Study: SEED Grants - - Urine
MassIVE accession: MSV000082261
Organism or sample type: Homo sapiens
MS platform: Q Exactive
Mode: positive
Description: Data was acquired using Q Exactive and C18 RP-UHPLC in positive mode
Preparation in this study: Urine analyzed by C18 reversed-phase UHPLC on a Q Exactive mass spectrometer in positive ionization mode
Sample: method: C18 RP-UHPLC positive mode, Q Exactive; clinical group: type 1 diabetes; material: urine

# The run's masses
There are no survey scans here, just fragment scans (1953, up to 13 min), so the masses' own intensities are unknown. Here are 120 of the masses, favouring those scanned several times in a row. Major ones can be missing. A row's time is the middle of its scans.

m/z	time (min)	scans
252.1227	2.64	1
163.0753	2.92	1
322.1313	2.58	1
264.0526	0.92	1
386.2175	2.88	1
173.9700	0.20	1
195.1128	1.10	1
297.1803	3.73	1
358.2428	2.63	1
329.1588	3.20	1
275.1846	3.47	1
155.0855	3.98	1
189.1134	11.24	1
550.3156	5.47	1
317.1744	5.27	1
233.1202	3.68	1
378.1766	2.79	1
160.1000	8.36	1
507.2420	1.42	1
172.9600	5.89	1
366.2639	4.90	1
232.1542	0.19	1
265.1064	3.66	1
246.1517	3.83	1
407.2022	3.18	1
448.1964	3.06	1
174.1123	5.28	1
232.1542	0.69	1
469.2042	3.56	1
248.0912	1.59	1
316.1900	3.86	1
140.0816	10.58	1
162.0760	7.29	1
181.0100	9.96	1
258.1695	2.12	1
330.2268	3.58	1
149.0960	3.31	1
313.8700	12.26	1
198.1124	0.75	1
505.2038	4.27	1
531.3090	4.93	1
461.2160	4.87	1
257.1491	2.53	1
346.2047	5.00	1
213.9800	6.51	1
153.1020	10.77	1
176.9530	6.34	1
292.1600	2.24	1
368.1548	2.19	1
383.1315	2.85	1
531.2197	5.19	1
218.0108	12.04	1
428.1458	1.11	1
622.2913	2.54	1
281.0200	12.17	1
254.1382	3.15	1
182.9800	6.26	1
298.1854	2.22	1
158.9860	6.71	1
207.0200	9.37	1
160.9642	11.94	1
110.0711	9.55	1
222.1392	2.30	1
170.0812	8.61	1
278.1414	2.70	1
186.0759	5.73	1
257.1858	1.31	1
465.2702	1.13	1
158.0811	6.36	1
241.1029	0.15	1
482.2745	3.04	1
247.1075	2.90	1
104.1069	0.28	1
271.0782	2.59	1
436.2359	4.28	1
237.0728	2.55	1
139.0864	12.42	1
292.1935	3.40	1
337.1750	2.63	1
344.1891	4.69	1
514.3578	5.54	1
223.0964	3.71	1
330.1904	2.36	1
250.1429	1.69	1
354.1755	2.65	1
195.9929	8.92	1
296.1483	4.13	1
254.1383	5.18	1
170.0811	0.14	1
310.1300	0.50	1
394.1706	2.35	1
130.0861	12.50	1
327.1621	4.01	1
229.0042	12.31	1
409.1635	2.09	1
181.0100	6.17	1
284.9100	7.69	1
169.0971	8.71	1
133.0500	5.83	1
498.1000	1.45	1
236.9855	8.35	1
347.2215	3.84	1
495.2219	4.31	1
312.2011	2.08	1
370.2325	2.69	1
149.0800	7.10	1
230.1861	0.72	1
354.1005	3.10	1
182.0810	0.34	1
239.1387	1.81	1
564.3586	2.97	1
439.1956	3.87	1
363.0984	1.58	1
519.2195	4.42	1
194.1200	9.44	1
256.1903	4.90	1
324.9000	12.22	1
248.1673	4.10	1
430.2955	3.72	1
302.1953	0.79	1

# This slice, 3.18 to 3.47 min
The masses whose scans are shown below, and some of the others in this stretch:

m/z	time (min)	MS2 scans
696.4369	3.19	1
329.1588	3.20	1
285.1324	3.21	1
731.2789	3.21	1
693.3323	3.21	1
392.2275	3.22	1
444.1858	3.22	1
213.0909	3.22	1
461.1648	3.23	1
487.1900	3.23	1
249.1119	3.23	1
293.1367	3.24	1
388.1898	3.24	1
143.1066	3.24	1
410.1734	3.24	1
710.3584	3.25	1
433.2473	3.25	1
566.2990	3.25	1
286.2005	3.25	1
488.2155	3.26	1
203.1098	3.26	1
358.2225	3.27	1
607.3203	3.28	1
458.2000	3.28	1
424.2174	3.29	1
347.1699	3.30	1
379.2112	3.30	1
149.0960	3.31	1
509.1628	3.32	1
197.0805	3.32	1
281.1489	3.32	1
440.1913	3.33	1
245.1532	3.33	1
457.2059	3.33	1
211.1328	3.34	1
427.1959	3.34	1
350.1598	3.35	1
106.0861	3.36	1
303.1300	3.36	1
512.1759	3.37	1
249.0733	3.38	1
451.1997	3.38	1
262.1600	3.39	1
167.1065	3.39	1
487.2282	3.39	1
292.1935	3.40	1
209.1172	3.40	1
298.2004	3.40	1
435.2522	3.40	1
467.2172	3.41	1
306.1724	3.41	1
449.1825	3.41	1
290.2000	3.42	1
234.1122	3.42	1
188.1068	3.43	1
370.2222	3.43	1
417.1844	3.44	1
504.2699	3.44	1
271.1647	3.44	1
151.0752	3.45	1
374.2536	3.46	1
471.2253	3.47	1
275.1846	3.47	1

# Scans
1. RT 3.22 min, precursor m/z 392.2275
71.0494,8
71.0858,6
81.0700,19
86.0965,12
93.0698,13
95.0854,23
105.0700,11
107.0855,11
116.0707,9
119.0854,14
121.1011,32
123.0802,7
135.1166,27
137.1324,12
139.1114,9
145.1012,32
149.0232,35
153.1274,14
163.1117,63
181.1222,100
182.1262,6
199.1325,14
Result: Likely formula C18H30O8 ([M+NH4]+, ion C18H34NO8+). (p = 0.98).
Peak formulas, by exact mass:
- 71.0494 C4H7O+
- 71.0858 C5H11+
- 81.0700 C6H9+
- 93.0698 C7H9+
- 95.0854 C7H11+
- 105.0700 C8H9+
- 107.0855 C8H11+
- 119.0854 C9H11+
- 121.1011 C9H13+
- 123.0802 C8H11O+
- 135.1166 C10H15+
- 137.1324 C10H17+
- 139.1114 C9H15O+
- 145.1012 C11H13+
- 149.0232 C8H5O3+
- 153.1274 C10H17O+
- 163.1117 C11H15O+
- 181.1222 C11H17O2+
- 199.1325 C11H19O3+

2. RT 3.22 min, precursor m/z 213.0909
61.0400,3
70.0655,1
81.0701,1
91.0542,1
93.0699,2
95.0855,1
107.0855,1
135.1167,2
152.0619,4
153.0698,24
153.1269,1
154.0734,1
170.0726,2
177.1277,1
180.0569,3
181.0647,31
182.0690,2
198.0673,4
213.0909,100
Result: Composition C14H13O2+; not identified further. (p = 1.00).
Peak formulas, by exact mass:
- 93.0699 C7H9+
- 152.0619 C12H8+•
- 153.0698 C12H9+ loss of C2H4O2
- 181.0647 C13H9O+ loss of CH4O
- 198.0673 C13H10O2+•
- 213.0909 C14H13O2+ precursor

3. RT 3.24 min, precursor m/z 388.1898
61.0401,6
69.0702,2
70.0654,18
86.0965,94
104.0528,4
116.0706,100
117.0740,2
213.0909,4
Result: Best ion formula, uncertain: C17H30N3O5S+. (p = 0.62).
Peak formulas, by exact mass:
- 70.0654 C4H8N+
- 86.0965 C5H12N+
- 116.0706 C5H10NO2+

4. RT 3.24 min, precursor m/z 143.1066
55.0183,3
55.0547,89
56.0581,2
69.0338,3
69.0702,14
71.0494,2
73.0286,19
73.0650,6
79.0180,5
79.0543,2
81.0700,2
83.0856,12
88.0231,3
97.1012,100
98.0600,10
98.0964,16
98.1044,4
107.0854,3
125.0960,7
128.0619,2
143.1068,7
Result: Composition C8H15O2+; not identified further. (p = 1.00).
Peak formulas, by exact mass:
- 55.0547 C4H7+ loss of C4H8O2
- 69.0702 C5H9+ loss of C3H6O2
- 73.0286 C3H5O2+ loss of C5H10
- 73.0650 C4H9O+ loss of C4H6O
- 83.0856 C6H11+ loss of C2H4O2
- 97.1012 C7H13+ loss of CH2O2
- 125.0960 C8H13O+ loss of H2O
- 143.1068 C8H15O2+ precursor

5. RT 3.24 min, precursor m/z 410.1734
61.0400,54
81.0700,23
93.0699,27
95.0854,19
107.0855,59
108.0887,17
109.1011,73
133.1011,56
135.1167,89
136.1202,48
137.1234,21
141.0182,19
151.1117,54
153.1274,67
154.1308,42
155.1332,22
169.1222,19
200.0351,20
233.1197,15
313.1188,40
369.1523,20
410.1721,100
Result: Fragments with one fitting formula: 169.1222 C10H17O2+, 153.1274 C10H17O+, 151.1117 C10H15O+, 135.1167 C10H15+, 133.1011 C10H13+, 109.1011 C8H13+, 107.0855 C8H11+, 95.0854 C7H11+, 93.0699 C7H9+, 81.0700 C6H9+.

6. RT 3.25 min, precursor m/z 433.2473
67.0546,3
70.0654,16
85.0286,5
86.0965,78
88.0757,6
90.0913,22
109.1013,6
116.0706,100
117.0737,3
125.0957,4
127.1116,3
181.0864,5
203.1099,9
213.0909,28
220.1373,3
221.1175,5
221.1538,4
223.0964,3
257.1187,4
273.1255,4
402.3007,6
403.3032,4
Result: Candidate ion formulas, none certain: C19H37N4O5S+ 0.15. Fragments with one fitting formula: 116.0706 C5H10NO2+, 109.1013 C8H13+, 90.0913 C4H12NO+, 88.0757 C4H10NO+, 86.0965 C5H12N+, 70.0654 C4H8N+. Commonly read as 86.0965 (leucine or isoleucine immonium), 70.0654 (proline immonium), though other structures fit.

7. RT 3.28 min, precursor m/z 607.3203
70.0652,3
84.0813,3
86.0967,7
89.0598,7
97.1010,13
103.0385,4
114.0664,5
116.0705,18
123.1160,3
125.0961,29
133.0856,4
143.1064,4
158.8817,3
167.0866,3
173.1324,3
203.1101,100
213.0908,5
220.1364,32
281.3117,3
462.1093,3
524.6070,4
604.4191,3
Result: Fragments with one fitting formula: 125.0961 C8H13O+, 116.0705 C5H10NO2+, 97.1010 C7H13+, 89.0598 C4H9O2+, 86.0967 C5H12N+.

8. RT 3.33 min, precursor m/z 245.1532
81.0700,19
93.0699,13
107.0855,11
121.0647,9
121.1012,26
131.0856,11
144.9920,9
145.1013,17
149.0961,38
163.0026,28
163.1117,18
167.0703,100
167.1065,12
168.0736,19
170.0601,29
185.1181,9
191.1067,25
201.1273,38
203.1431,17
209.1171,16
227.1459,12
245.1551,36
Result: Composition C16H21O2+; not identified further. This ion alone may not settle the call. (p = 0.96).
Peak formulas, by exact mass:
- 81.0700 C6H9+
- 93.0699 C7H9+
- 107.0855 C8H11+
- 121.0647 C8H9O+
- 121.1012 C9H13+
- 131.0856 C10H11+
- 145.1013 C11H13+
- 149.0961 C10H13O+ loss of C6H8O
- 163.1117 C11H15O+ loss of C5H6O
- 167.1065 C10H15O2+ loss of C6H6
- 191.1067 C12H15O2+ loss of C4H6
- 201.1273 C14H17O+ loss of C2H4O
- 203.1431 C14H19O+ loss of C2H2O
- 245.1551 C16H21O2+ precursor

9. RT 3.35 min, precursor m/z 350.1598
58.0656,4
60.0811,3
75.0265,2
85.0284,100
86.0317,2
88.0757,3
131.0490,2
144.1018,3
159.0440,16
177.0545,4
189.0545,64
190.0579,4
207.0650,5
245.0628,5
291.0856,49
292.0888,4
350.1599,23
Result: Composition C18H24NO6+; not identified further. (p = 0.92).
Peak formulas, by exact mass:
- 85.0284 C4H5O2+
- 159.0440 C10H7O2+
- 189.0545 C11H9O3+
- 207.0650 C11H11O4+
- 291.0856 C15H15O6+ loss of C3H9N
- 350.1599 C18H24NO6+ precursor

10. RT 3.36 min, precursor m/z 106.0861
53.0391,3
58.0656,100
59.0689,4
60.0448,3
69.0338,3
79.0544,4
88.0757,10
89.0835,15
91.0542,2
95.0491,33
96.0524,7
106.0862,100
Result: Likely formula C4H11NO2 ([M+H]+, ion C4H12NO2+). (p = 0.88).
Ranked candidates for C4H11NO2 [M+H]+:
- 0.49 2-hydroxy-N,N-dimethylethanamine oxide, C[N+](C)([O-])CCO
- 0.51 none of these
Peak formulas, by exact mass:
- 58.0656 C3H8N+ loss of CH4O2
- 88.0757 C4H10NO+ loss of H2O
- 106.0862 C4H12NO2+ precursor

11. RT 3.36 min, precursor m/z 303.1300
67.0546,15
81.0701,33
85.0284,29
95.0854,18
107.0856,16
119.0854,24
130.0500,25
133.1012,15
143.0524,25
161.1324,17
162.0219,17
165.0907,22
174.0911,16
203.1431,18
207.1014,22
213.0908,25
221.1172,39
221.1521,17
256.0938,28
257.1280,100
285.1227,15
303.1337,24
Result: Best ion formula, uncertain: C14H20N2NaO4+. This ion alone may not settle the call. (p = 0.68).
Peak formulas, by exact mass:
- 67.0546 C5H7+
- 81.0701 C6H9+
- 85.0284 C4H5O2+
- 95.0854 C7H11+
- 107.0856 C8H11+
- 119.0854 C9H11+
- 130.0500 C5H8NO3+
- 133.1012 C10H13+
- 161.1324 C12H17+
- 165.0907 C10H13O2+
- 174.0911 C11H12NO+
- 207.1014 C12H15O3+ loss of C2H5N2NaO
- 213.0908 C14H13O2+
- 221.1172 C13H17O3+ loss of CH3N2NaO
- 256.0938 C13H15NNaO3+ loss of CH5NO
- 303.1337 C14H20N2NaO4+ precursor

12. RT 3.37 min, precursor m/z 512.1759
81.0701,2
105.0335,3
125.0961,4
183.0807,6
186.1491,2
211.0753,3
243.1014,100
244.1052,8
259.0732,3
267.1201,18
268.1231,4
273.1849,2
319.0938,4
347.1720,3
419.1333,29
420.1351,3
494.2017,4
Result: Likely formula C23H26O12 ([M+NH4]+, ion C23H30NO12+). (p = 0.93).
Peak formulas, by exact mass:
- 125.0961 C8H13O+
- 183.0807 C13H11O+
- 243.1014 C15H15O3+
- 419.1333 C21H23O9+ loss of C2H7NO3

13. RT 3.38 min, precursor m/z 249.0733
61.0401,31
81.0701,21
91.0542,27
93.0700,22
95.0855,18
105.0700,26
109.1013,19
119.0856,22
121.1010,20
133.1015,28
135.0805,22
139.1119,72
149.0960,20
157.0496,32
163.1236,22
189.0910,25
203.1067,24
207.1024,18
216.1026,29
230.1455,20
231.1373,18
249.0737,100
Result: Likely formula C11H14O5 ([M+Na]+, ion C11H14NaO5+). This ion alone may not settle the call. (p = 0.81).
Peak formulas, by exact mass:
- 81.0701 C6H9+
- 91.0542 C7H7+
- 93.0700 C7H9+
- 95.0855 C7H11+
- 105.0700 C8H9+
- 109.1013 C8H13+
- 119.0856 C9H11+
- 121.1010 C9H13+
- 135.0805 C9H11O+
- 157.0496 C7H9O4+ loss of C4H5NaO
- 249.0737 C11H14NaO5+ precursor

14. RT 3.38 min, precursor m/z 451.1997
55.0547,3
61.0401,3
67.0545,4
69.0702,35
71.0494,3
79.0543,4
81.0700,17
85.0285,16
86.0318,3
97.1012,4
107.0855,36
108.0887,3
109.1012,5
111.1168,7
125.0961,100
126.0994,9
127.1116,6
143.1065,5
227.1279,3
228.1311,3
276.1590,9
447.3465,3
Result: Fragments with one fitting formula: 127.1116 C8H15O+, 125.0961 C8H13O+, 111.1168 C8H15+, 109.1012 C8H13+, 107.0855 C8H11+, 85.0285 C4H5O2+, 81.0700 C6H9+, 69.0702 C5H9+.

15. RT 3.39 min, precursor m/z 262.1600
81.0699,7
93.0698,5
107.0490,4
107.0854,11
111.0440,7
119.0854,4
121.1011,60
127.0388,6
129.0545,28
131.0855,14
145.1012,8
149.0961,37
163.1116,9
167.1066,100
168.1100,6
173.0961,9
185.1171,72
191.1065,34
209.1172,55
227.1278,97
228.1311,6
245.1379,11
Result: Fragments with one fitting formula: 131.0855 C10H11+, 81.0699 C6H9+.

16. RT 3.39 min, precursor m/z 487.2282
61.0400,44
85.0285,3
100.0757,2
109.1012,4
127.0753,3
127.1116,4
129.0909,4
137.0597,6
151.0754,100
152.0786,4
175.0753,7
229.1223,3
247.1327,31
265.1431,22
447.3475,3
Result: Candidate ion formulas, none certain: C22H35N2O10+ 0.58. Under C22H35N2O10+: fragment formulas: 265.1431 C15H21O4+, 247.1327 C15H19O3+, 175.0753 C11H11O2+, 151.0754 C9H11O2+, 137.0597 C8H9O2+, 127.1116 C8H15O+, 109.1012 C8H13+.

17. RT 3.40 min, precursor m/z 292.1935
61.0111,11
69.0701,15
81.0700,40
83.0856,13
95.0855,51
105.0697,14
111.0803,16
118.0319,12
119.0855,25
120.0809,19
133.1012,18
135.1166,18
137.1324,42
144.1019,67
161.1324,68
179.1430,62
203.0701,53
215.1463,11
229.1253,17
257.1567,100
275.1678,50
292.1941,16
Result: Best ion formula, uncertain: C14H30NO3S+. A better scan would help confirm this. (p = 0.65).
Peak formulas, by exact mass:
- 61.0111 C2H5S+
- 69.0701 C5H9+
- 81.0700 C6H9+
- 83.0856 C6H11+
- 95.0855 C7H11+
- 105.0697 C8H9+
- 111.0803 C7H11O+
- 119.0855 C9H11+
- 133.1012 C10H13+
- 135.1166 C10H15+
- 137.1324 C10H17+
- 161.1324 C12H17+
- 179.1430 C12H19O+
- 215.1463 C12H23OS+ loss of C2H7NO2
- 229.1253 C12H21O2S+
- 257.1567 C14H25O2S+ loss of H2O + NH3
- 275.1678 C14H27O3S+ loss of NH3
- 292.1941 C14H30NO3S+ precursor

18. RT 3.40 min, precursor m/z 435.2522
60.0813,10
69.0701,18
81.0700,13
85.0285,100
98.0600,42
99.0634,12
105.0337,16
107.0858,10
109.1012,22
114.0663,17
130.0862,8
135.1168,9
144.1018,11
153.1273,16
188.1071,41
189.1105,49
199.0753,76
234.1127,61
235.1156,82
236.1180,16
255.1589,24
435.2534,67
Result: Fragments with one fitting formula: 153.1273 C10H17O+, 144.1018 C7H14NO2+, 135.1168 C10H15+, 130.0862 C6H12NO2+, 114.0663 C4H8N3O+, 109.1012 C8H13+, 107.0858 C8H11+, 98.0600 C5H8NO+, 85.0285 C4H5O2+, 81.0700 C6H9+, 69.0701 C5H9+, 60.0813 C3H10N+. Commonly read as 85.0285 (the acylcarnitine marker), though other structures fit.

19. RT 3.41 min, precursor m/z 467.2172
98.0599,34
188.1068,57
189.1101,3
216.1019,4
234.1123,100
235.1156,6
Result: Best ion formula, uncertain: C26H31N2O6+. (p = 0.74).
Peak formulas, by exact mass:
- 98.0599 C5H8NO+
- 188.1068 C12H14NO+
- 234.1123 C13H16NO3+

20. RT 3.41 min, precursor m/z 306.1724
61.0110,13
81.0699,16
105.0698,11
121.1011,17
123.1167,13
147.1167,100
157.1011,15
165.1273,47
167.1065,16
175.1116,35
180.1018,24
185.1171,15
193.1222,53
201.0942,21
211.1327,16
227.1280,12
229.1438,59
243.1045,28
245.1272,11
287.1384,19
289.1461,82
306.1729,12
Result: Formula only (level 4): ion C14H28NO4S+; adduct uncertain.
Peak formulas, by exact mass:
- 61.0110 C2H5S+
- 81.0699 C6H9+
- 105.0698 C8H9+
- 121.1011 C9H13+
- 123.1167 C9H15+
- 147.1167 C11H15+
- 157.1011 C12H13+
- 165.1273 C11H17O+
- 167.1065 C10H15O2+
- 175.1116 C12H15O+
- 185.1171 C10H17O3+
- 193.1222 C12H17O2+
- 201.0942 C10H17O2S+
- 211.1327 C12H19O3+
- 227.1280 C12H19O4+
- 229.1438 C12H21O4+ loss of C2H7NS
- 243.1045 C12H19O3S+
- 289.1461 C14H25O4S+ loss of NH3
- 306.1729 C14H28NO4S+ precursor

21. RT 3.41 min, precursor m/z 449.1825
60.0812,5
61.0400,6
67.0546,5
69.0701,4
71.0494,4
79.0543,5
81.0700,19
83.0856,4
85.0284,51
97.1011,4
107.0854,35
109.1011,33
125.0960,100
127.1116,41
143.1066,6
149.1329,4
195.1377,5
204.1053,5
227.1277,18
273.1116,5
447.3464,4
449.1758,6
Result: Candidate ion formulas, none certain: C22H30N2O6P+ 0.43. Fragments with one fitting formula: 143.1066 C8H15O2+, 127.1116 C8H15O+, 125.0960 C8H13O+, 109.1011 C8H13+, 107.0854 C8H11+, 85.0284 C4H5O2+, 81.0700 C6H9+, 79.0543 C6H7+, 60.0812 C3H10N+. Commonly read as 85.0284 (the acylcarnitine marker), though other structures fit.

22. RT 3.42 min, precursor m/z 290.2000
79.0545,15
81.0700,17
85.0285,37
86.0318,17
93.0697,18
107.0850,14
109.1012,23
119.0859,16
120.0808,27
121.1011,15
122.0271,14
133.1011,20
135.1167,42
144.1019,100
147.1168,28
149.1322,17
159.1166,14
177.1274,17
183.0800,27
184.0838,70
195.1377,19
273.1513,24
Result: Fragments with one fitting formula: 109.1012 C8H13+, 85.0285 C4H5O2+, 81.0700 C6H9+, 79.0545 C6H7+.

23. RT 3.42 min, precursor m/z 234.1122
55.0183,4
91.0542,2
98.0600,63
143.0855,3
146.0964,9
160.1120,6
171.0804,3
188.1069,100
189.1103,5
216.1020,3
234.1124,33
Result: Composition C13H16NO3+; not identified further. (p = 1.00).
Peak formulas, by exact mass:
- 98.0600 C5H8NO+
- 146.0964 C10H12N+ loss of C3H4O3
- 160.1120 C11H14N+ loss of C2H2O3
- 188.1069 C12H14NO+ loss of CH2O2
- 234.1124 C13H16NO3+ precursor

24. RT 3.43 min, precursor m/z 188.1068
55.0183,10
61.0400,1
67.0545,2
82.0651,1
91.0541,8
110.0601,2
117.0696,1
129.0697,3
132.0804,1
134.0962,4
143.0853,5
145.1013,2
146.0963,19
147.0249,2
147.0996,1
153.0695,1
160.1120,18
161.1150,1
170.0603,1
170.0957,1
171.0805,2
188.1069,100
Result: Composition C12H14NO+; not identified further. (p = 0.97).
Peak formulas, by exact mass:
- 55.0183 C3H3O+
- 67.0545 C5H7+
- 82.0651 C5H8N+
- 91.0541 C7H7+ loss of C5H7NO
- 110.0601 C6H8NO+ loss of C6H6
- 117.0696 C9H9+ loss of C3H5NO
- 129.0697 C10H9+ loss of C2H5NO
- 132.0804 C9H10N+ loss of C3H4O
- 134.0962 C9H12N+ loss of C3H2O
- 143.0853 C11H11+ loss of CH3NO
- 145.1013 C11H13+ loss of HNCO
- 146.0963 C10H12N+ loss of C2H2O
- 153.0695 C12H9+ loss of H2O + NH3
- 160.1120 C11H14N+ loss of CO
- 170.0957 C12H12N+ loss of H2O
- 171.0805 C12H11O+ loss of NH3
- 188.1069 C12H14NO+ precursor

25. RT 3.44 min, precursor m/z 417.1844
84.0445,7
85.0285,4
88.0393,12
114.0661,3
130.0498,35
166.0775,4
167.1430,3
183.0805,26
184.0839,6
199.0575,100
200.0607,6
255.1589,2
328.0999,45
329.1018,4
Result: Candidate ion formulas, none certain: C22H29N2O4S+ 0.34. Fragments with one fitting formula: 130.0498 C5H8NO3+, 88.0393 C3H6NO2+, 84.0445 C4H6NO+.

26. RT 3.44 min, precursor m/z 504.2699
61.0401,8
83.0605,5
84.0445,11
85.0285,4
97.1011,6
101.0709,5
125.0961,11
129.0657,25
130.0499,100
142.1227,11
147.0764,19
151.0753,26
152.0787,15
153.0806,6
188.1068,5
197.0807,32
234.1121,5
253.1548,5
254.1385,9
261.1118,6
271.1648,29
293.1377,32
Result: Best ion formula, uncertain: C26H38N3O7+. (p = 0.63).
Peak formulas, by exact mass:
- 83.0605 C4H7N2+
- 84.0445 C4H6NO+
- 85.0285 C4H5O2+
- 97.1011 C7H13+
- 101.0709 C4H9N2O+
- 125.0961 C8H13O+
- 129.0657 C5H9N2O2+
- 130.0499 C5H8NO3+
- 142.1227 C8H16NO+
- 147.0764 C5H11N2O3+
- 151.0753 C9H11O2+
- 188.1068 C12H14NO+
- 197.0807 C10H13O4+
- 234.1121 C13H16NO3+
- 253.1548 C13H21N2O3+
- 254.1385 C13H20NO4+
- 261.1118 C15H17O4+
- 271.1648 C13H23N2O4+
- 293.1377 C16H21O5+

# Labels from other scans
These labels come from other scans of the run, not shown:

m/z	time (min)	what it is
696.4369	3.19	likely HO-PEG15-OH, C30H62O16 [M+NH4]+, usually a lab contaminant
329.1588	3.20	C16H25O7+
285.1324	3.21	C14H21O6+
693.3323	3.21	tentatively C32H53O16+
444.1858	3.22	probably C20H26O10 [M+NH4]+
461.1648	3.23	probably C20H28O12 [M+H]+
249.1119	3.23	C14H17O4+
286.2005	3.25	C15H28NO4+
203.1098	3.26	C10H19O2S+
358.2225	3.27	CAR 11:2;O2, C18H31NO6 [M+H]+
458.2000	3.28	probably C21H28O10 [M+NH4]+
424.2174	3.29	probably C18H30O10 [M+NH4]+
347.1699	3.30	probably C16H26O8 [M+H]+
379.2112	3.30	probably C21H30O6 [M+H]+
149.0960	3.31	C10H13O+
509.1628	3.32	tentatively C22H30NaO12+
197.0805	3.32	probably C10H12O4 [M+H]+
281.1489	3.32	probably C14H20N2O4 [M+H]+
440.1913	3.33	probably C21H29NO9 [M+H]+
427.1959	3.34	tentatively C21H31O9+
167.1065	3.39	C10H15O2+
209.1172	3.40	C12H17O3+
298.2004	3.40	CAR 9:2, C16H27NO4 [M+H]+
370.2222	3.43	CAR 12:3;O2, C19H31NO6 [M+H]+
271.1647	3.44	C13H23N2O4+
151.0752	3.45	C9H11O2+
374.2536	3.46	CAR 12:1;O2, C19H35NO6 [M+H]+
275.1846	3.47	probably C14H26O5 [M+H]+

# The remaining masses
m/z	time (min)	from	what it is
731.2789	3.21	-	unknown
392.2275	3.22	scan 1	probably C18H30O8 [M+NH4]+
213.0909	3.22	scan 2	C14H13O2+
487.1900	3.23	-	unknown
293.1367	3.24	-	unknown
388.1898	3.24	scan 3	tentatively C17H30N3O5S+
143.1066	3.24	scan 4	C8H15O2+
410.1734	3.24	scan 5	unknown
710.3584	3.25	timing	probably [2M+NH4]+ of the molecule that gives 347.1699 (C16H26O8)
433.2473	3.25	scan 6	unknown
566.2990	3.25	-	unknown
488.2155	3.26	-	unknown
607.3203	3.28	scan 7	unknown
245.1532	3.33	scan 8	probably C16H21O2+
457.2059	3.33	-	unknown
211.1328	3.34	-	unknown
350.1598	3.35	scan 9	C18H24NO6+
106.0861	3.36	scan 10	probably C4H11NO2 [M+H]+
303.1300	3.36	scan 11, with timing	probably [M+Na]+ of the molecule that gives 281.1489 (C14H20N2O4)
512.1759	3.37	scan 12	probably C23H26O12 [M+NH4]+
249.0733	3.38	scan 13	probably C11H14O5 [M+Na]+
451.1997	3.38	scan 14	unknown
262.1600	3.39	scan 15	unknown
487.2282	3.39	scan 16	unknown
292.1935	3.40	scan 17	tentatively C14H30NO3S+
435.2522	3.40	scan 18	unknown
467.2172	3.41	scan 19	tentatively C26H31N2O6+
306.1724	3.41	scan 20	C14H28NO4S+
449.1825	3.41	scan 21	unknown
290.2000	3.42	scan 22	unknown
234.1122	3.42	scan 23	C13H16NO3+
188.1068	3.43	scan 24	C12H14NO+
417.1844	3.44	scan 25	unknown
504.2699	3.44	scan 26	tentatively C26H38N3O7+
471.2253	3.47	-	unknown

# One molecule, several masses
- At 3.30 min, 2 masses probably come from one molecule, C16H26O8: 347.1699 [M+H]+ and 710.3584 [2M+NH4]+.
- At 3.32 min, 2 masses probably come from one molecule, C14H20N2O4: 281.1489 [M+H]+ and 303.1300 [M+Na]+.